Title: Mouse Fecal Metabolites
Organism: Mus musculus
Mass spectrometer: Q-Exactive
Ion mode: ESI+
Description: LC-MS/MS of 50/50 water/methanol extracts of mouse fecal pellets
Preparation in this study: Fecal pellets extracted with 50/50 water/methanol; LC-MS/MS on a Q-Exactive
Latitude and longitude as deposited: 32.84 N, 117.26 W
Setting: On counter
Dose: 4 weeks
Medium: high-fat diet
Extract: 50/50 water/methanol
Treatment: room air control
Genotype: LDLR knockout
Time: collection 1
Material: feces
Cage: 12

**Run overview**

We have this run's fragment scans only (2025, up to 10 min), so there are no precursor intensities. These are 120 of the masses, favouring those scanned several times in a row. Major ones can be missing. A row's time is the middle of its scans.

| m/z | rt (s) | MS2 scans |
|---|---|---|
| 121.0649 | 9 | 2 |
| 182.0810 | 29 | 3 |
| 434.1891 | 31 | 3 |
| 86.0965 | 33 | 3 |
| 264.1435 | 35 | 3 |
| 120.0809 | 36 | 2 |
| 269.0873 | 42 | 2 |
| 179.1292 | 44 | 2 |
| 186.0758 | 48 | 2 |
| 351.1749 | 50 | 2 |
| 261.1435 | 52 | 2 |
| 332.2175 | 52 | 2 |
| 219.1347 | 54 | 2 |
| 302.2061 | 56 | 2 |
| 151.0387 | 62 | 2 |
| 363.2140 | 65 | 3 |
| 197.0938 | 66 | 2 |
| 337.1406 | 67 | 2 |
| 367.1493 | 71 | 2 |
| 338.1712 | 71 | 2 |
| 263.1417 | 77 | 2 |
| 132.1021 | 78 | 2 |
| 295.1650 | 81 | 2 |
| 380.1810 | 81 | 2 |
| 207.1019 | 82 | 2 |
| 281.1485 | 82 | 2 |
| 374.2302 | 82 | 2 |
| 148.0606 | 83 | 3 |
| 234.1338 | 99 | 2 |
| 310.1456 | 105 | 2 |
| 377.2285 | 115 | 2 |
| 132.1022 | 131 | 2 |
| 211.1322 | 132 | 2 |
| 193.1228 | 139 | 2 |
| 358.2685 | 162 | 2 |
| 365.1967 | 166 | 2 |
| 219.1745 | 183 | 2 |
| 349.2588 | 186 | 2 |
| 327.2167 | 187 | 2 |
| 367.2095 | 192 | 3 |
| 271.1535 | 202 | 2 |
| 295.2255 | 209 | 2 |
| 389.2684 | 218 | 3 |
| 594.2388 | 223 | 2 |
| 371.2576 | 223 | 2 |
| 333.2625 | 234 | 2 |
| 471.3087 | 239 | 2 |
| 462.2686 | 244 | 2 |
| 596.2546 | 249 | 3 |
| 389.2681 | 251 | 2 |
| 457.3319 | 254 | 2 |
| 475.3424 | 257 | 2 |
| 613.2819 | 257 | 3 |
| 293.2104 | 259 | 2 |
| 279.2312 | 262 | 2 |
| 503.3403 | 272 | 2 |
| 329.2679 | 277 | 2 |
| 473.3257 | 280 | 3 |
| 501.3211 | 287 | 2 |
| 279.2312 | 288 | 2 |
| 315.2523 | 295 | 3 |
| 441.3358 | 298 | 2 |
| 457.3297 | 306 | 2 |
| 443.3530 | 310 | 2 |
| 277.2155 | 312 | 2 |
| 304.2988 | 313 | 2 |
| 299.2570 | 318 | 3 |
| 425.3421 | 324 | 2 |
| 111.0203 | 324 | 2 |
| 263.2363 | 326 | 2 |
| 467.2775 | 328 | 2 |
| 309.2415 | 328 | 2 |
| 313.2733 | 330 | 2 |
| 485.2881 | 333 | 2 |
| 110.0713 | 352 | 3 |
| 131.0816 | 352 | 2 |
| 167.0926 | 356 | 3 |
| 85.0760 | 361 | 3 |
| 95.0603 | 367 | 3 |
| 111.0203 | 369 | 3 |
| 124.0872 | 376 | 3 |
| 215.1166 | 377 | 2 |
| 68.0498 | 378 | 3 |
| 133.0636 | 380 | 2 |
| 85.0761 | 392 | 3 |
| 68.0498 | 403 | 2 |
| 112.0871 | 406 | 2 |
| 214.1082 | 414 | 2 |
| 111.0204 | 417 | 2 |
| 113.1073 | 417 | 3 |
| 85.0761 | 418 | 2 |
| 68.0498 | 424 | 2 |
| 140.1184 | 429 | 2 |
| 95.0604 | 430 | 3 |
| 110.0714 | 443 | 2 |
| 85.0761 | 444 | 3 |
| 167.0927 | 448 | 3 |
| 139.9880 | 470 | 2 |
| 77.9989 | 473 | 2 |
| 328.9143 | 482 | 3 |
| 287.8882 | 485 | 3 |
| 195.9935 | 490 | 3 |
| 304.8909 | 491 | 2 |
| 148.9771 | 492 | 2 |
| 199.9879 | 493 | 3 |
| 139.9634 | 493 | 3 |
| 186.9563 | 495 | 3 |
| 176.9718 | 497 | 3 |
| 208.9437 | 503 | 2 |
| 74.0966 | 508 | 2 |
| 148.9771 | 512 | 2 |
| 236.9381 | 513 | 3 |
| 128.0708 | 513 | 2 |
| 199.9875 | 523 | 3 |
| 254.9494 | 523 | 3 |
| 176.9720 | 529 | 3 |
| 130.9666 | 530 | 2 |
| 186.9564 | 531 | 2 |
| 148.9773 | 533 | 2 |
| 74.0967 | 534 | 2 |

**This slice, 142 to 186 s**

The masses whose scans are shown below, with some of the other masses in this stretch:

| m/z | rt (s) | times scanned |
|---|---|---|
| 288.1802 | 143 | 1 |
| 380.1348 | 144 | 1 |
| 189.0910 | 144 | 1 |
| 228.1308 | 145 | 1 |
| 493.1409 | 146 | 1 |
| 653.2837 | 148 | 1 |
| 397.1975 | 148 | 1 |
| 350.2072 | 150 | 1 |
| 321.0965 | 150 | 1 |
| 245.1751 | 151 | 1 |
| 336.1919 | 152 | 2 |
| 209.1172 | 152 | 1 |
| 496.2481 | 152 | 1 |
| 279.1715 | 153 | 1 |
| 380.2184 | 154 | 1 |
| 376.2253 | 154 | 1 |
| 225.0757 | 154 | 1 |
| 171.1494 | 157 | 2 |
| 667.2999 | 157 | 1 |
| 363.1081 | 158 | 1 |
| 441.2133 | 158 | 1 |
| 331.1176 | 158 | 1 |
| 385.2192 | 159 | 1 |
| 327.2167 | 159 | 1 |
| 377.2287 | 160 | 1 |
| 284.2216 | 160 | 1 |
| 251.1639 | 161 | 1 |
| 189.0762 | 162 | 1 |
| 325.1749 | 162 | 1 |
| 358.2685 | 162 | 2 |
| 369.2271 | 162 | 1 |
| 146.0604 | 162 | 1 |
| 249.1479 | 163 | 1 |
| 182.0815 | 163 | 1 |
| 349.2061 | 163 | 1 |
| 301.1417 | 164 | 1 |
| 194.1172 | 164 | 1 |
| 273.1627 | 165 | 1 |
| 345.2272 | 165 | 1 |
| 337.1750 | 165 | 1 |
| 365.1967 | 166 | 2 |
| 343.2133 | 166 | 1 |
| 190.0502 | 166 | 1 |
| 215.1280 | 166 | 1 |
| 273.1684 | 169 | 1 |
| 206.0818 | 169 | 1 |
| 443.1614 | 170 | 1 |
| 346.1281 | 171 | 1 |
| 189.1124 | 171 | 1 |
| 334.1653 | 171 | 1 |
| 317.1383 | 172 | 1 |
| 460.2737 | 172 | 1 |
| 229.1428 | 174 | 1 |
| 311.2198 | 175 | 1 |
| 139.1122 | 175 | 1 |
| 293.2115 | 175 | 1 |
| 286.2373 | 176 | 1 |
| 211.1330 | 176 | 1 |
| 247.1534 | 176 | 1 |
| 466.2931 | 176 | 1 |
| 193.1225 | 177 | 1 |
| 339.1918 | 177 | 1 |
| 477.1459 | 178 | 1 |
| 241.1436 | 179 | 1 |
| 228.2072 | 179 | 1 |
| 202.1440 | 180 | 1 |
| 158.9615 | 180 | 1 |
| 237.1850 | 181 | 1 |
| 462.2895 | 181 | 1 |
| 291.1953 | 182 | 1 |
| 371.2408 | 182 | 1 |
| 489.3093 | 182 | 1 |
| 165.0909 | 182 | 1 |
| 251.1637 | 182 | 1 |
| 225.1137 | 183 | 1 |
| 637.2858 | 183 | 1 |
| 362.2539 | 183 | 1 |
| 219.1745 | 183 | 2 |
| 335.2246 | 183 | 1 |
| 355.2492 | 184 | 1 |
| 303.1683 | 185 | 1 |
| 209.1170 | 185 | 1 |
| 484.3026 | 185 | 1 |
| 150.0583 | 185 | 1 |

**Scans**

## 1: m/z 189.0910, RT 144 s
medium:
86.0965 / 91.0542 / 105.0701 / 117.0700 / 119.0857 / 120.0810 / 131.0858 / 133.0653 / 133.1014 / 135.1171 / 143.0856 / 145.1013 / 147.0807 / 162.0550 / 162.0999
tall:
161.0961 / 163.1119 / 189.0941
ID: Losses from the precursor: CO to 161.0961, C2H2O to 147.0807, CO2 to 145.1013, CH2O2 to 143.0856. Small ions: 145.1013 C11H13+, 143.0856 C11H11+, 133.1014 C10H13+, 131.0858 C10H11+, 120.0810 C8H10N+, 119.0857 C9H11+, 117.0700 C9H9+, 105.0701 C8H9+, 91.0542 C7H7+, 86.0965 C5H12N+. Often a marker: 91.0542 (benzyl or tropylium); isomers are possible.

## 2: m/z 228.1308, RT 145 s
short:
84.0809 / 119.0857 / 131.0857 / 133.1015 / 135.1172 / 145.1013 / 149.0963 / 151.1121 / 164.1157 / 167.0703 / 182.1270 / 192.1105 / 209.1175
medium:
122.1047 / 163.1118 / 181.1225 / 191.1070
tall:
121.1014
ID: C12H19O4+; most likely C12H18O4 as [M+H]+. No structure assigned. What was isolated is the M+1 isotope of that ion.

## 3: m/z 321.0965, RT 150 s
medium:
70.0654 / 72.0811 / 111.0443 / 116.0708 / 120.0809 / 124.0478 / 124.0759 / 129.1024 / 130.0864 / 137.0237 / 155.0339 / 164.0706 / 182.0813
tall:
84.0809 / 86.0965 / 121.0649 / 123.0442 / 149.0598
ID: Small ions: 120.0809 C8H10N+, 116.0708 C5H10NO2+, 86.0965 C5H12N+, 84.0809 C5H10N+, 72.0811 C4H10N+, 70.0654 C4H8N+. Often a marker: 120.0809 (phenylalanine immonium), 86.0965 (leucine or isoleucine immonium), 84.0809 (lysine or pipecolate immonium); isomers are possible.

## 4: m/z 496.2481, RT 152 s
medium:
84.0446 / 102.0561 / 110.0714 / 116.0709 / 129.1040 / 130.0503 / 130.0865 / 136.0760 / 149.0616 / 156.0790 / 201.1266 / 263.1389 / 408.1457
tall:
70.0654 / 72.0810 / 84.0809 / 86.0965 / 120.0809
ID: Tentative composition C27H34N3O6+.
Fragment ions: 70.0654 C4H8N+; 72.0810 C4H10N+; 84.0446 C4H6NO+; 84.0809 C5H10N+; 86.0965 C5H12N+; 102.0561 C4H8NO2+; 110.0714 C5H8N3+; 116.0709 C5H10NO2+; 120.0809 C8H10N+; 130.0503 C5H8NO3+; 130.0865 C6H12NO2+; 136.0760 C8H10NO+; 201.1266 C14H17O+; 263.1389 C14H19N2O3+; 408.1457 C23H22NO6+ (loss of C4H12N2)
Chance of each structure for C27H33N3O6 [M+H]+: COc1c2ccc(c1OC)Oc1cc(ccc1O)C=CC(=O)NCCCNCCCCNC(=O)C=C2 (9%); COc1cc2cc(OC)c1C=CC(=O)NCCCCNCCCNC(=O)C=Cc1ccc(O)c(c1)O2 (5%); COc1cc2ccc1Oc1cc(cc(OC)c1O)C=CC(=O)NCCCCNCCCNC(=O)C=C2 (in silico) (4%); none of these (82%)

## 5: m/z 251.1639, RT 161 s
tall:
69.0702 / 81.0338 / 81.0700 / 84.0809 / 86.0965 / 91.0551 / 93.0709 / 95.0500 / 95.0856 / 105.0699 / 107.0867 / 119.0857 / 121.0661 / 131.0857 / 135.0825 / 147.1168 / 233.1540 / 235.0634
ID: Losses from the precursor: H2O to 233.1540. Small ions: 147.1168 C11H15+, 131.0857 C10H11+, 119.0857 C9H11+, 107.0867 C8H11+, 105.0699 C8H9+, 95.0856 C7H11+, 95.0500 C6H7O+, 93.0709 C7H9+, 91.0551 C7H7+, 86.0965 C5H12N+, 84.0809 C5H10N+, 81.0700 C6H9+, 69.0702 C5H9+. Often a marker: 91.0551 (benzyl or tropylium), 86.0965 (leucine or isoleucine immonium), 84.0809 (lysine or pipecolate immonium); isomers are possible.

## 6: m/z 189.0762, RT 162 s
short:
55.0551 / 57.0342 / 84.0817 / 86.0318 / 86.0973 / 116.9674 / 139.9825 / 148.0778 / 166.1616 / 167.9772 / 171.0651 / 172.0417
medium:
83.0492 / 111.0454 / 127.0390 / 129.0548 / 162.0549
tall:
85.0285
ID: Tentative composition C8H13O5+.
Fragment ions: 83.0492 C5H7O+; 85.0285 C4H5O2+; 127.0390 C6H7O3+ (loss of C2H6O2); 129.0548 C6H9O3+ (loss of C2H4O2); 171.0651 C8H11O4+ (loss of H2O)
Chance of each structure for C8H14O6 [M+H-H2O]+: 2-O-acetyl-rhamnose, CC(=O)OC1C(O)OC(C)C(O)C1O (15%); none of these (85%)

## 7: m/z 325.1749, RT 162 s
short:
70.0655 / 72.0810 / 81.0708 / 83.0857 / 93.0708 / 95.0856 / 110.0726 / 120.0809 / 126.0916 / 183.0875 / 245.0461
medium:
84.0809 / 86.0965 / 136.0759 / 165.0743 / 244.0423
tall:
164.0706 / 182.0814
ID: Tentative composition C16H25N2O5+. The call may need more than this one scan.
Fragment ions: 70.0655 C4H8N+; 72.0810 C4H10N+; 81.0708 C6H9+; 83.0857 C6H11+; 84.0809 C5H10N+; 86.0965 C5H12N+; 120.0809 C8H10N+; 126.0916 C7H12NO+; 136.0759 C8H10NO+; 164.0706 C9H10NO2+; 182.0814 C9H12NO3+

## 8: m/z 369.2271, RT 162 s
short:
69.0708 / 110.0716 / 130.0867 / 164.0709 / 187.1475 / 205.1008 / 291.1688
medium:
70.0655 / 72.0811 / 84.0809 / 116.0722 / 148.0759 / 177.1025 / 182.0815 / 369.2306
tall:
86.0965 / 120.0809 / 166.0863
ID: Small ions: 120.0809 C8H10N+, 86.0965 C5H12N+, 84.0809 C5H10N+, 72.0811 C4H10N+, 70.0655 C4H8N+, 69.0708 C5H9+. Often a marker: 120.0809 (phenylalanine immonium), 86.0965 (leucine or isoleucine immonium), 84.0809 (lysine or pipecolate immonium); isomers are possible.

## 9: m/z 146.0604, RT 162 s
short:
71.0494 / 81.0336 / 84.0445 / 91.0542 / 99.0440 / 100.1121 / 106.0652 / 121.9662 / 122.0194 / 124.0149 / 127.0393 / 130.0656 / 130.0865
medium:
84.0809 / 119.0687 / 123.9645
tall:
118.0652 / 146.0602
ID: Composition C9H8NO+; not identified further. Likely class: Indoles and derivatives. This scan alone may not settle the call.
Fragment ions: 91.0542 C7H7+ (loss of C2HNO); 118.0652 C8H8N+ (loss of CO); 146.0602 precursor

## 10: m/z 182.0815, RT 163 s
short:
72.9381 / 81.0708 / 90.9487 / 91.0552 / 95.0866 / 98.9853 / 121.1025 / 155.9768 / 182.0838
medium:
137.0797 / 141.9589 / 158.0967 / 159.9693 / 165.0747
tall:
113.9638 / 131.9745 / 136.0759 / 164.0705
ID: C9H12NO3+; most likely C9H11NO3 as [M+H]+. No structure assigned.
Fragment ions: 91.0552 C7H7+ (loss of C2H5NO3); 95.0866 C7H11+ (loss of C2HNO3); 136.0759 C8H10NO+ (loss of CH2O2); 164.0705 C9H10NO2+ (loss of H2O)

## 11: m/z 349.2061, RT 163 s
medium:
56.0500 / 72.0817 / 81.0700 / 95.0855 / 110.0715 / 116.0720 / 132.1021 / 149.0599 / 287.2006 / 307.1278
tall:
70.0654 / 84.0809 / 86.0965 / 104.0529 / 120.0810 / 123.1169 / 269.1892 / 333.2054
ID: Small ions: 123.1169 C9H15+, 120.0810 C8H10N+, 95.0855 C7H11+, 86.0965 C5H12N+, 84.0809 C5H10N+, 81.0700 C6H9+, 72.0817 C4H10N+, 70.0654 C4H8N+, 56.0500 C3H6N+. Often a marker: 120.0810 (phenylalanine immonium), 86.0965 (leucine or isoleucine immonium), 84.0809 (lysine or pipecolate immonium); isomers are possible.

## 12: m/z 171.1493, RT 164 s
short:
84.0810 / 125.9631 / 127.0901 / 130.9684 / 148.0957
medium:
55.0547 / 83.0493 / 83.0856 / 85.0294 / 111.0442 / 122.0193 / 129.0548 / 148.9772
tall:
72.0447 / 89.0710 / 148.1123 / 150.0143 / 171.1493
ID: [M+H]+ of C9H18N2O; best candidate, uncertain: 3-Cyclohexyl-1,1-dimethylurea, CN(C)C(=O)NC1CCCCC1.
Fragment ions: 55.0547 C4H7+; 72.0447 C3H6NO+ (loss of C6H13N); 83.0493 C5H7O+ (loss of C4H12N2); 83.0856 C6H11+ (loss of C3H8N2O); 84.0810 C5H10N+ (loss of C4H9NO); 89.0710 C3H9N2O+ (loss of C6H10); 171.1493 precursor
Chance of each structure for C9H18N2O [M+H]+: 3-Cyclohexyl-1,1-dimethylurea, CN(C)C(=O)NC1CCCCC1 (60%); none of these (40%)

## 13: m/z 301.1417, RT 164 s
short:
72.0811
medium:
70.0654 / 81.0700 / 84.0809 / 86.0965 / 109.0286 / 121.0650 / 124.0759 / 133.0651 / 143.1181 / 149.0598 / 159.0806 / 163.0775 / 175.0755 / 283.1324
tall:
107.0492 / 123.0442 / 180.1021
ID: Losses from the precursor: H2O to 283.1324. Small ions: 86.0965 C5H12N+, 84.0809 C5H10N+, 81.0700 C6H9+, 72.0811 C4H10N+, 70.0654 C4H8N+. Often a marker: 86.0965 (leucine or isoleucine immonium), 84.0809 (lysine or pipecolate immonium); isomers are possible.

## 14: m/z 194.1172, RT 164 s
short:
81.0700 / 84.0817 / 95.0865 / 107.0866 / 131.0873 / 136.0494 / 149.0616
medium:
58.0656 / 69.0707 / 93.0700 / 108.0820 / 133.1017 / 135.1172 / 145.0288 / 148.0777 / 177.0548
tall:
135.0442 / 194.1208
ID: Losses from the precursor: C3H9N to 135.0442. Small ions: 135.1172 C10H15+, 133.1017 C10H13+, 108.0820 C7H10N+, 107.0866 C8H11+, 95.0865 C7H11+, 93.0700 C7H9+, 84.0817 C5H10N+, 81.0700 C6H9+, 69.0707 C5H9+, 58.0656 C3H8N+.

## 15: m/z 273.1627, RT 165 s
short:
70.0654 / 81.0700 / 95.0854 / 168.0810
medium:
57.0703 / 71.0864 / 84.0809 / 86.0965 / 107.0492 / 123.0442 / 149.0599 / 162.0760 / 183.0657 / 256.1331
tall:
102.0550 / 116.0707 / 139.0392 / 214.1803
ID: Small ions: 116.0707 C5H10NO2+, 102.0550 C4H8NO2+, 95.0854 C7H11+, 86.0965 C5H12N+, 84.0809 C5H10N+, 81.0700 C6H9+, 71.0864 C5H11+, 70.0654 C4H8N+, 57.0703 C4H9+.

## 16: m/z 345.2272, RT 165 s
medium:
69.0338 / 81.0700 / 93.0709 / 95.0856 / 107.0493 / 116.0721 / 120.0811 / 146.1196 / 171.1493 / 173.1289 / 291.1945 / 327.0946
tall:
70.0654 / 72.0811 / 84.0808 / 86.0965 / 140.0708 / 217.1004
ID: Losses from the precursor: 3 H2O to 291.1945. Small ions: 120.0811 C8H10N+, 95.0856 C7H11+, 93.0709 C7H9+, 86.0965 C5H12N+, 84.0808 C5H10N+, 81.0700 C6H9+, 72.0811 C4H10N+, 70.0654 C4H8N+. Often a marker: 120.0811 (phenylalanine immonium), 86.0965 (leucine or isoleucine immonium), 84.0808 (lysine or pipecolate immonium); isomers are possible.

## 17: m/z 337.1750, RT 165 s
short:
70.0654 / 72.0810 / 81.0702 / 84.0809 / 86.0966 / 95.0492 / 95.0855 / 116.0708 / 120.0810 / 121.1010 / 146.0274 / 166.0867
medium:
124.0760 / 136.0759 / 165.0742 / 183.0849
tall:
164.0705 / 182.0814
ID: C17H25N2O5+; most likely C17H24N2O5 as [M+H]+. No structure assigned. This scan alone may not settle the call.
Fragment ions: 84.0809 C5H10N+; 86.0966 C5H12N+; 124.0760 C7H10NO+; 136.0759 C8H10NO+; 164.0705 C9H10NO2+; 182.0814 C9H12NO3+

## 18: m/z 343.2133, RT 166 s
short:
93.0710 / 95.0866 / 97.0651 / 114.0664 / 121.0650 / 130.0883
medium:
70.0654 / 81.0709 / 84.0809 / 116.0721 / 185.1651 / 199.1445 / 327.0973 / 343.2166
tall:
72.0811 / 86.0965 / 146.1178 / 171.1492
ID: Small ions: 95.0866 C7H11+, 93.0710 C7H9+, 86.0965 C5H12N+, 84.0809 C5H10N+, 81.0709 C6H9+, 72.0811 C4H10N+, 70.0654 C4H8N+. Often a marker: 86.0965 (leucine or isoleucine immonium), 84.0809 (lysine or pipecolate immonium), 70.0654 (proline immonium); isomers are possible. Tentative formulas, best first: C19H27N4O2+, score 0.09.

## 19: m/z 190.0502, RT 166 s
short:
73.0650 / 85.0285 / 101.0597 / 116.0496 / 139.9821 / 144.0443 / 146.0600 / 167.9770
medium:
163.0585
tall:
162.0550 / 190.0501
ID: Likely Kynurenic acid, O=C(O)c1cc(=O)c2ccccc2[nH]1 (C10H7NO3, [M+H]+). Likely class: Quinolines and derivatives.
Fragment ions: 85.0285 C4H5O2+; 162.0550 C9H8NO2+ (loss of CO); 190.0501 precursor
Chance of each structure for C10H7NO3 [M+H]+: Kynurenic acid, O=C(O)c1cc(=O)c2ccccc2[nH]1 (78%); 8-hydroxy-2-quinolinecarboxylic acid, O=C(O)c1ccc2cccc(O)c2n1 (5%); none of these (17%)

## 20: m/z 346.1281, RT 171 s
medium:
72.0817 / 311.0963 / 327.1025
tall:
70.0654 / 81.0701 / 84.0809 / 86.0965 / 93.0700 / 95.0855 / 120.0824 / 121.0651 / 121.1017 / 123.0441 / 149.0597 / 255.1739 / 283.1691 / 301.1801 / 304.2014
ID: Small ions: 121.1017 C9H13+, 95.0855 C7H11+, 93.0700 C7H9+, 86.0965 C5H12N+, 84.0809 C5H10N+, 81.0701 C6H9+, 72.0817 C4H10N+, 70.0654 C4H8N+. Often a marker: 86.0965 (leucine or isoleucine immonium), 84.0809 (lysine or pipecolate immonium), 70.0654 (proline immonium); isomers are possible.

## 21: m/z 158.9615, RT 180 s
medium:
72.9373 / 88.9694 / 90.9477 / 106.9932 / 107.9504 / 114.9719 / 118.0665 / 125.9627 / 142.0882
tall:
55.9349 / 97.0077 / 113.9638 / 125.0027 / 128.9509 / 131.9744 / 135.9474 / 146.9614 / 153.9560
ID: Likely salt cluster ion.

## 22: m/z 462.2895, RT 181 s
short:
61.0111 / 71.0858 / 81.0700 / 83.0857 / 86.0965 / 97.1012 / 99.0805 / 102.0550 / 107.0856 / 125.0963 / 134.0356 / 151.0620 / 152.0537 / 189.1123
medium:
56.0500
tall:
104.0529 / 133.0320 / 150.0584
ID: Tentative composition C23H44NO6S+.
Fragment ions: 56.0500 C3H6N+; 97.1012 C7H13+; 102.0550 C4H8NO2+; 104.0529 C4H10NS+; 125.0963 C8H13O+; 133.0320 C5H9O2S+; 150.0584 C5H12NO2S+; 189.1123 C9H17O4+

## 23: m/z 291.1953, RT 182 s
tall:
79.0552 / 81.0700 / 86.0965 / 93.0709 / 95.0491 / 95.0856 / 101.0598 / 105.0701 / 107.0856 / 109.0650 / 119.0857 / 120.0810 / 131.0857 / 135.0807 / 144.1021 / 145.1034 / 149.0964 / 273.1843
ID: Losses from the precursor: H2O to 273.1843. Small ions: 131.0857 C10H11+, 119.0857 C9H11+, 107.0856 C8H11+, 105.0701 C8H9+, 95.0856 C7H11+, 93.0709 C7H9+, 86.0965 C5H12N+, 81.0700 C6H9+, 79.0552 C6H7+. Often a marker: 86.0965 (leucine or isoleucine immonium); isomers are possible.

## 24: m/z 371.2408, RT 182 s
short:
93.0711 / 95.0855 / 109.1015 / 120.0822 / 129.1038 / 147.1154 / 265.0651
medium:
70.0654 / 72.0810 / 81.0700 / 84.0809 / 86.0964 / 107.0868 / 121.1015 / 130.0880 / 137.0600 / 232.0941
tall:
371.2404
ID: Small ions: 121.1015 C9H13+, 109.1015 C8H13+, 107.0868 C8H11+, 95.0855 C7H11+, 93.0711 C7H9+, 86.0964 C5H12N+, 84.0809 C5H10N+, 81.0700 C6H9+, 72.0810 C4H10N+, 70.0654 C4H8N+. Often a marker: 86.0964 (leucine or isoleucine immonium), 84.0809 (lysine or pipecolate immonium), 70.0654 (proline immonium); isomers are possible.

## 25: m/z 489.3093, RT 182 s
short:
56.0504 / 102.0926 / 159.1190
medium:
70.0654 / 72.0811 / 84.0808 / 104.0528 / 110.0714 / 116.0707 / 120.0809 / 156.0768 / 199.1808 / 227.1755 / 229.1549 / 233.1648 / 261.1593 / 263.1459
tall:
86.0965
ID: Tentative composition C23H45N4O5S+. This scan alone may not settle the call.
Fragment ions: 56.0504 C3H6N+; 70.0654 C4H8N+; 72.0811 C4H10N+; 84.0808 C5H10N+; 86.0965 C5H12N+; 102.0926 C5H12NO+; 104.0528 C4H10NS+; 110.0714 C5H8N3+; 116.0707 C5H10NO2+; 120.0809 C8H10N+; 156.0768 C6H10N3O2+; 159.1190 C9H19S+; 199.1808 C11H23N2O+; 227.1755 C12H23N2O2+; 229.1549 C11H21N2O3+; 233.1648 C14H21N2O+; 261.1593 C15H21N2O2+; 263.1459 C16H23OS+

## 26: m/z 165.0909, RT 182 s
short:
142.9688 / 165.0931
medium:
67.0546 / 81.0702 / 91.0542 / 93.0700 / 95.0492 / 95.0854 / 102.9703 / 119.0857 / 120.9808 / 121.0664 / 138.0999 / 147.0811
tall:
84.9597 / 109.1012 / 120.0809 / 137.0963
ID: Losses from the precursor: CO to 137.0963, CH2O2 to 119.0857. Small ions: 120.0809 C8H10N+, 119.0857 C9H11+, 109.1012 C8H13+, 95.0854 C7H11+, 93.0700 C7H9+, 91.0542 C7H7+, 81.0702 C6H9+, 67.0546 C5H7+. Often a marker: 120.0809 (phenylalanine immonium); isomers are possible.

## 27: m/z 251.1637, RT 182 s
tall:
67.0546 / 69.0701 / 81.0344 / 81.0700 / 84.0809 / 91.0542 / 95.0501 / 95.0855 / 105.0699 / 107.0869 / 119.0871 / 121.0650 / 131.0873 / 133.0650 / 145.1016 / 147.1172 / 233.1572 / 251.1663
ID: Small ions: 147.1172 C11H15+, 145.1016 C11H13+, 105.0699 C8H9+, 95.0855 C7H11+, 95.0501 C6H7O+, 91.0542 C7H7+, 84.0809 C5H10N+, 81.0700 C6H9+, 81.0344 C5H5O+, 69.0701 C5H9+, 67.0546 C5H7+. Often a marker: 91.0542 (benzyl or tropylium), 84.0809 (lysine or pipecolate immonium); isomers are possible.

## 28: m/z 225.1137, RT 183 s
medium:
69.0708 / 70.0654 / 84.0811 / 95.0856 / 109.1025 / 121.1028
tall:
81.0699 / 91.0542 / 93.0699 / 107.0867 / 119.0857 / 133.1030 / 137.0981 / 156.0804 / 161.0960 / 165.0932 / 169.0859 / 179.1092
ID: Losses from the precursor: CH2O2 to 179.1092, C2H4O2 to 165.0932. Small ions: 156.0804 C11H10N+, 119.0857 C9H11+, 109.1025 C8H13+, 107.0867 C8H11+, 95.0856 C7H11+, 93.0699 C7H9+, 91.0542 C7H7+, 84.0811 C5H10N+, 81.0699 C6H9+, 70.0654 C4H8N+, 69.0708 C5H9+. Often a marker: 91.0542 (benzyl or tropylium), 84.0811 (lysine or pipecolate immonium), 70.0654 (proline immonium); isomers are possible.

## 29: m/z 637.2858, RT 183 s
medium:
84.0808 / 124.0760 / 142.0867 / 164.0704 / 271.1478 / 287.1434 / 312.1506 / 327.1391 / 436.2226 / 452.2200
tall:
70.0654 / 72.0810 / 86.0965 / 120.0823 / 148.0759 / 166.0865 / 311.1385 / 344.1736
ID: C33H41N4O9+; most likely C33H40N4O9 as [M+H]+. No structure assigned.
Fragment ions: 70.0654 C4H8N+; 72.0810 C4H10N+; 84.0808 C5H10N+; 86.0965 C5H12N+; 124.0760 C7H10NO+; 142.0867 C7H12NO2+; 148.0759 C9H10NO+; 164.0704 C9H10NO2+; 166.0865 C9H12NO2+; 271.1478 C21H19+; 311.1385 C18H19N2O3+; 312.1506 C21H18N3+; 436.2226 C25H30N3O4+

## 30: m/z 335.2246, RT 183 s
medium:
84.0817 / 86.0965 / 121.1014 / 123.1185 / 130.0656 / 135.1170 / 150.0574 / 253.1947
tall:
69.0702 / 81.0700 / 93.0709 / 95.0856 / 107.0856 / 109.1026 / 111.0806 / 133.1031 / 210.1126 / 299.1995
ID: Small ions: 135.1170 C10H15+, 130.0656 C9H8N+, 121.1014 C9H13+, 107.0856 C8H11+, 95.0856 C7H11+, 93.0709 C7H9+, 86.0965 C5H12N+, 84.0817 C5H10N+, 81.0700 C6H9+, 69.0702 C5H9+. Often a marker: 130.0656 (indole methylene), 86.0965 (leucine or isoleucine immonium), 84.0817 (lysine or pipecolate immonium); isomers are possible.

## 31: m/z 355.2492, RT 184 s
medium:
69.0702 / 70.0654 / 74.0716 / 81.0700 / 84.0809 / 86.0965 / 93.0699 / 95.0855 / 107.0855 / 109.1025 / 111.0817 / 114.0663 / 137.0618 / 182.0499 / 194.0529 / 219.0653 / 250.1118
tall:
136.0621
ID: Small ions: 111.0817 C7H11O+, 107.0855 C8H11+, 95.0855 C7H11+, 93.0699 C7H9+, 86.0965 C5H12N+, 84.0809 C5H10N+, 81.0700 C6H9+, 74.0716 C2H8N3+, 70.0654 C4H8N+, 69.0702 C5H9+. Often a marker: 86.0965 (leucine or isoleucine immonium), 84.0809 (lysine or pipecolate immonium); isomers are possible.

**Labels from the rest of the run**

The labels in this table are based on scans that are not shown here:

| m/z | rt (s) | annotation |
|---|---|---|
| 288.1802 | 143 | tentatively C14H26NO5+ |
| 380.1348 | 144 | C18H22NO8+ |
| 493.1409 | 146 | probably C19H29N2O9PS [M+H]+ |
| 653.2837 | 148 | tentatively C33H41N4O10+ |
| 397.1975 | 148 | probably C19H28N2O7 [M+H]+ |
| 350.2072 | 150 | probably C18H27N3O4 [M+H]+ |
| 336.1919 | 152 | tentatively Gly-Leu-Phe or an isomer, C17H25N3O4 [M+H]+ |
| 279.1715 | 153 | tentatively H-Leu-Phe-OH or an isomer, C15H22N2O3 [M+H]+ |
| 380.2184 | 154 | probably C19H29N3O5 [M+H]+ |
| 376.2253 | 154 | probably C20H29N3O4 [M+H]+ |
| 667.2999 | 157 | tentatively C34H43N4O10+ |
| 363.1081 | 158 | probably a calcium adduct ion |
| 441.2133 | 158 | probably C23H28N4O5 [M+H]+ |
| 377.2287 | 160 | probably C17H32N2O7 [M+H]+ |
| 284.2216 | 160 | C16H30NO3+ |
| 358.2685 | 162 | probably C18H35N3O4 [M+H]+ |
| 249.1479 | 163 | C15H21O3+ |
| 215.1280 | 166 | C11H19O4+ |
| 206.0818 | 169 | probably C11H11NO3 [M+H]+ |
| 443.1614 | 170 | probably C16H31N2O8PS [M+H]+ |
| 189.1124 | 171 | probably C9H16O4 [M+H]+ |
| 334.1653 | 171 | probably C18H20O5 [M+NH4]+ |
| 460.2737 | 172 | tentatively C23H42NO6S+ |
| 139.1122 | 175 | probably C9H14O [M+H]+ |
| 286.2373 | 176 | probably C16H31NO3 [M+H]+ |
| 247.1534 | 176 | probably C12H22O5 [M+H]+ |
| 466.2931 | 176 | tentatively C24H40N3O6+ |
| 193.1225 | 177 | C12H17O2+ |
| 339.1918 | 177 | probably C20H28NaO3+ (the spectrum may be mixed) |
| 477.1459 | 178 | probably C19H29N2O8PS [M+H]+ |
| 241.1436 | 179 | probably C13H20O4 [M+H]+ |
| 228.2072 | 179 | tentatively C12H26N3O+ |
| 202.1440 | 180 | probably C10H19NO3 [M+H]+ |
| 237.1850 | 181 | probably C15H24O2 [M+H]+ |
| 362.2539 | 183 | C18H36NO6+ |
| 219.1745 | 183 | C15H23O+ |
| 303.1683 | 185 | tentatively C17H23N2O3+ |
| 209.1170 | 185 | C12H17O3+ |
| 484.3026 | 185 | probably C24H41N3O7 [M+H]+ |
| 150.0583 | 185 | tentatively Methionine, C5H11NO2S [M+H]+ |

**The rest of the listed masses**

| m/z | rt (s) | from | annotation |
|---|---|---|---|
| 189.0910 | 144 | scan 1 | no label |
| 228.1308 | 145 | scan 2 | perhaps an isotope peak of C12H19O4+ |
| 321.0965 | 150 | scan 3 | no label |
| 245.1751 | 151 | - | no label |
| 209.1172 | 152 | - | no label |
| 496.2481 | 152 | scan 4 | tentatively C27H34N3O6+ |
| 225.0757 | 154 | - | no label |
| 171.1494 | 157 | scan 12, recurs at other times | tentatively 3-Cyclohexyl-1,1-dimethylurea, C9H18N2O [M+H]+ (perhaps background, or a peak's tail) |
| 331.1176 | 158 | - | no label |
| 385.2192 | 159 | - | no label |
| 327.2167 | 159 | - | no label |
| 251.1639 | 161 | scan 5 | no label |
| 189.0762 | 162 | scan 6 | tentatively C8H13O5+ |
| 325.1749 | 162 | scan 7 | tentatively C16H25N2O5+ |
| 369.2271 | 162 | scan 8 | no label |
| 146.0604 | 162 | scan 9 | probably C9H8NO+ |
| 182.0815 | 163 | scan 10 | probably C9H11NO3 [M+H]+ |
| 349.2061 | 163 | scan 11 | no label |
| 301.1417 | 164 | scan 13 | no label |
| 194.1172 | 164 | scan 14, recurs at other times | no label (perhaps background, or a peak's tail) |
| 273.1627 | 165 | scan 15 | no label |
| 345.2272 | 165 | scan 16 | no label |
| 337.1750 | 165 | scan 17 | probably C17H24N2O5 [M+H]+ |
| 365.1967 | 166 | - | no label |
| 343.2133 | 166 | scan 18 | no label |
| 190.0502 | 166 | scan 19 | likely Kynurenic acid, C10H7NO3 [M+H]+ |
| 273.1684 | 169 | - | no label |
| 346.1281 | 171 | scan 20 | no label |
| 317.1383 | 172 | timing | probably [M+H]+ of the molecule that gives 334.1653 (C18H20O5) |
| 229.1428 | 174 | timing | probably [M+H-H2O]+ of the molecule that gives 247.1534 (C12H22O5) |
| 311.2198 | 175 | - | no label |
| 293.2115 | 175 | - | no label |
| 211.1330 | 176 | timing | probably [M+H-2H2O]+ of the molecule that gives 247.1534 (C12H22O5) |
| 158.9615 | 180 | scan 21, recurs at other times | probably a salt cluster ion (perhaps background, or a peak's tail) |
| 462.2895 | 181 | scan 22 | tentatively C23H44NO6S+ |
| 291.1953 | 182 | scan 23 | no label |
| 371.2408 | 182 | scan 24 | no label |
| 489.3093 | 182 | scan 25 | tentatively C23H45N4O5S+ |
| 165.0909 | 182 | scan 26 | no label |
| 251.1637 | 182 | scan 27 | no label |
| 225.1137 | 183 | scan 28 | no label |
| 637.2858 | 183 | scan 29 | probably C33H40N4O9 [M+H]+ |
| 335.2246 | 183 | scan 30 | no label |
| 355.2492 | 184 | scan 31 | no label |

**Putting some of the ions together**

- At 171 s, 2 masses probably come from one molecule, C18H20O5: 334.1653 [M+NH4]+ and 317.1383 [M+H]+.
- At 176 s, 3 masses probably come from one molecule, C12H22O5: 247.1534 [M+H]+, 229.1428 [M+H-H2O]+ and 211.1330 [M+H-2H2O]+.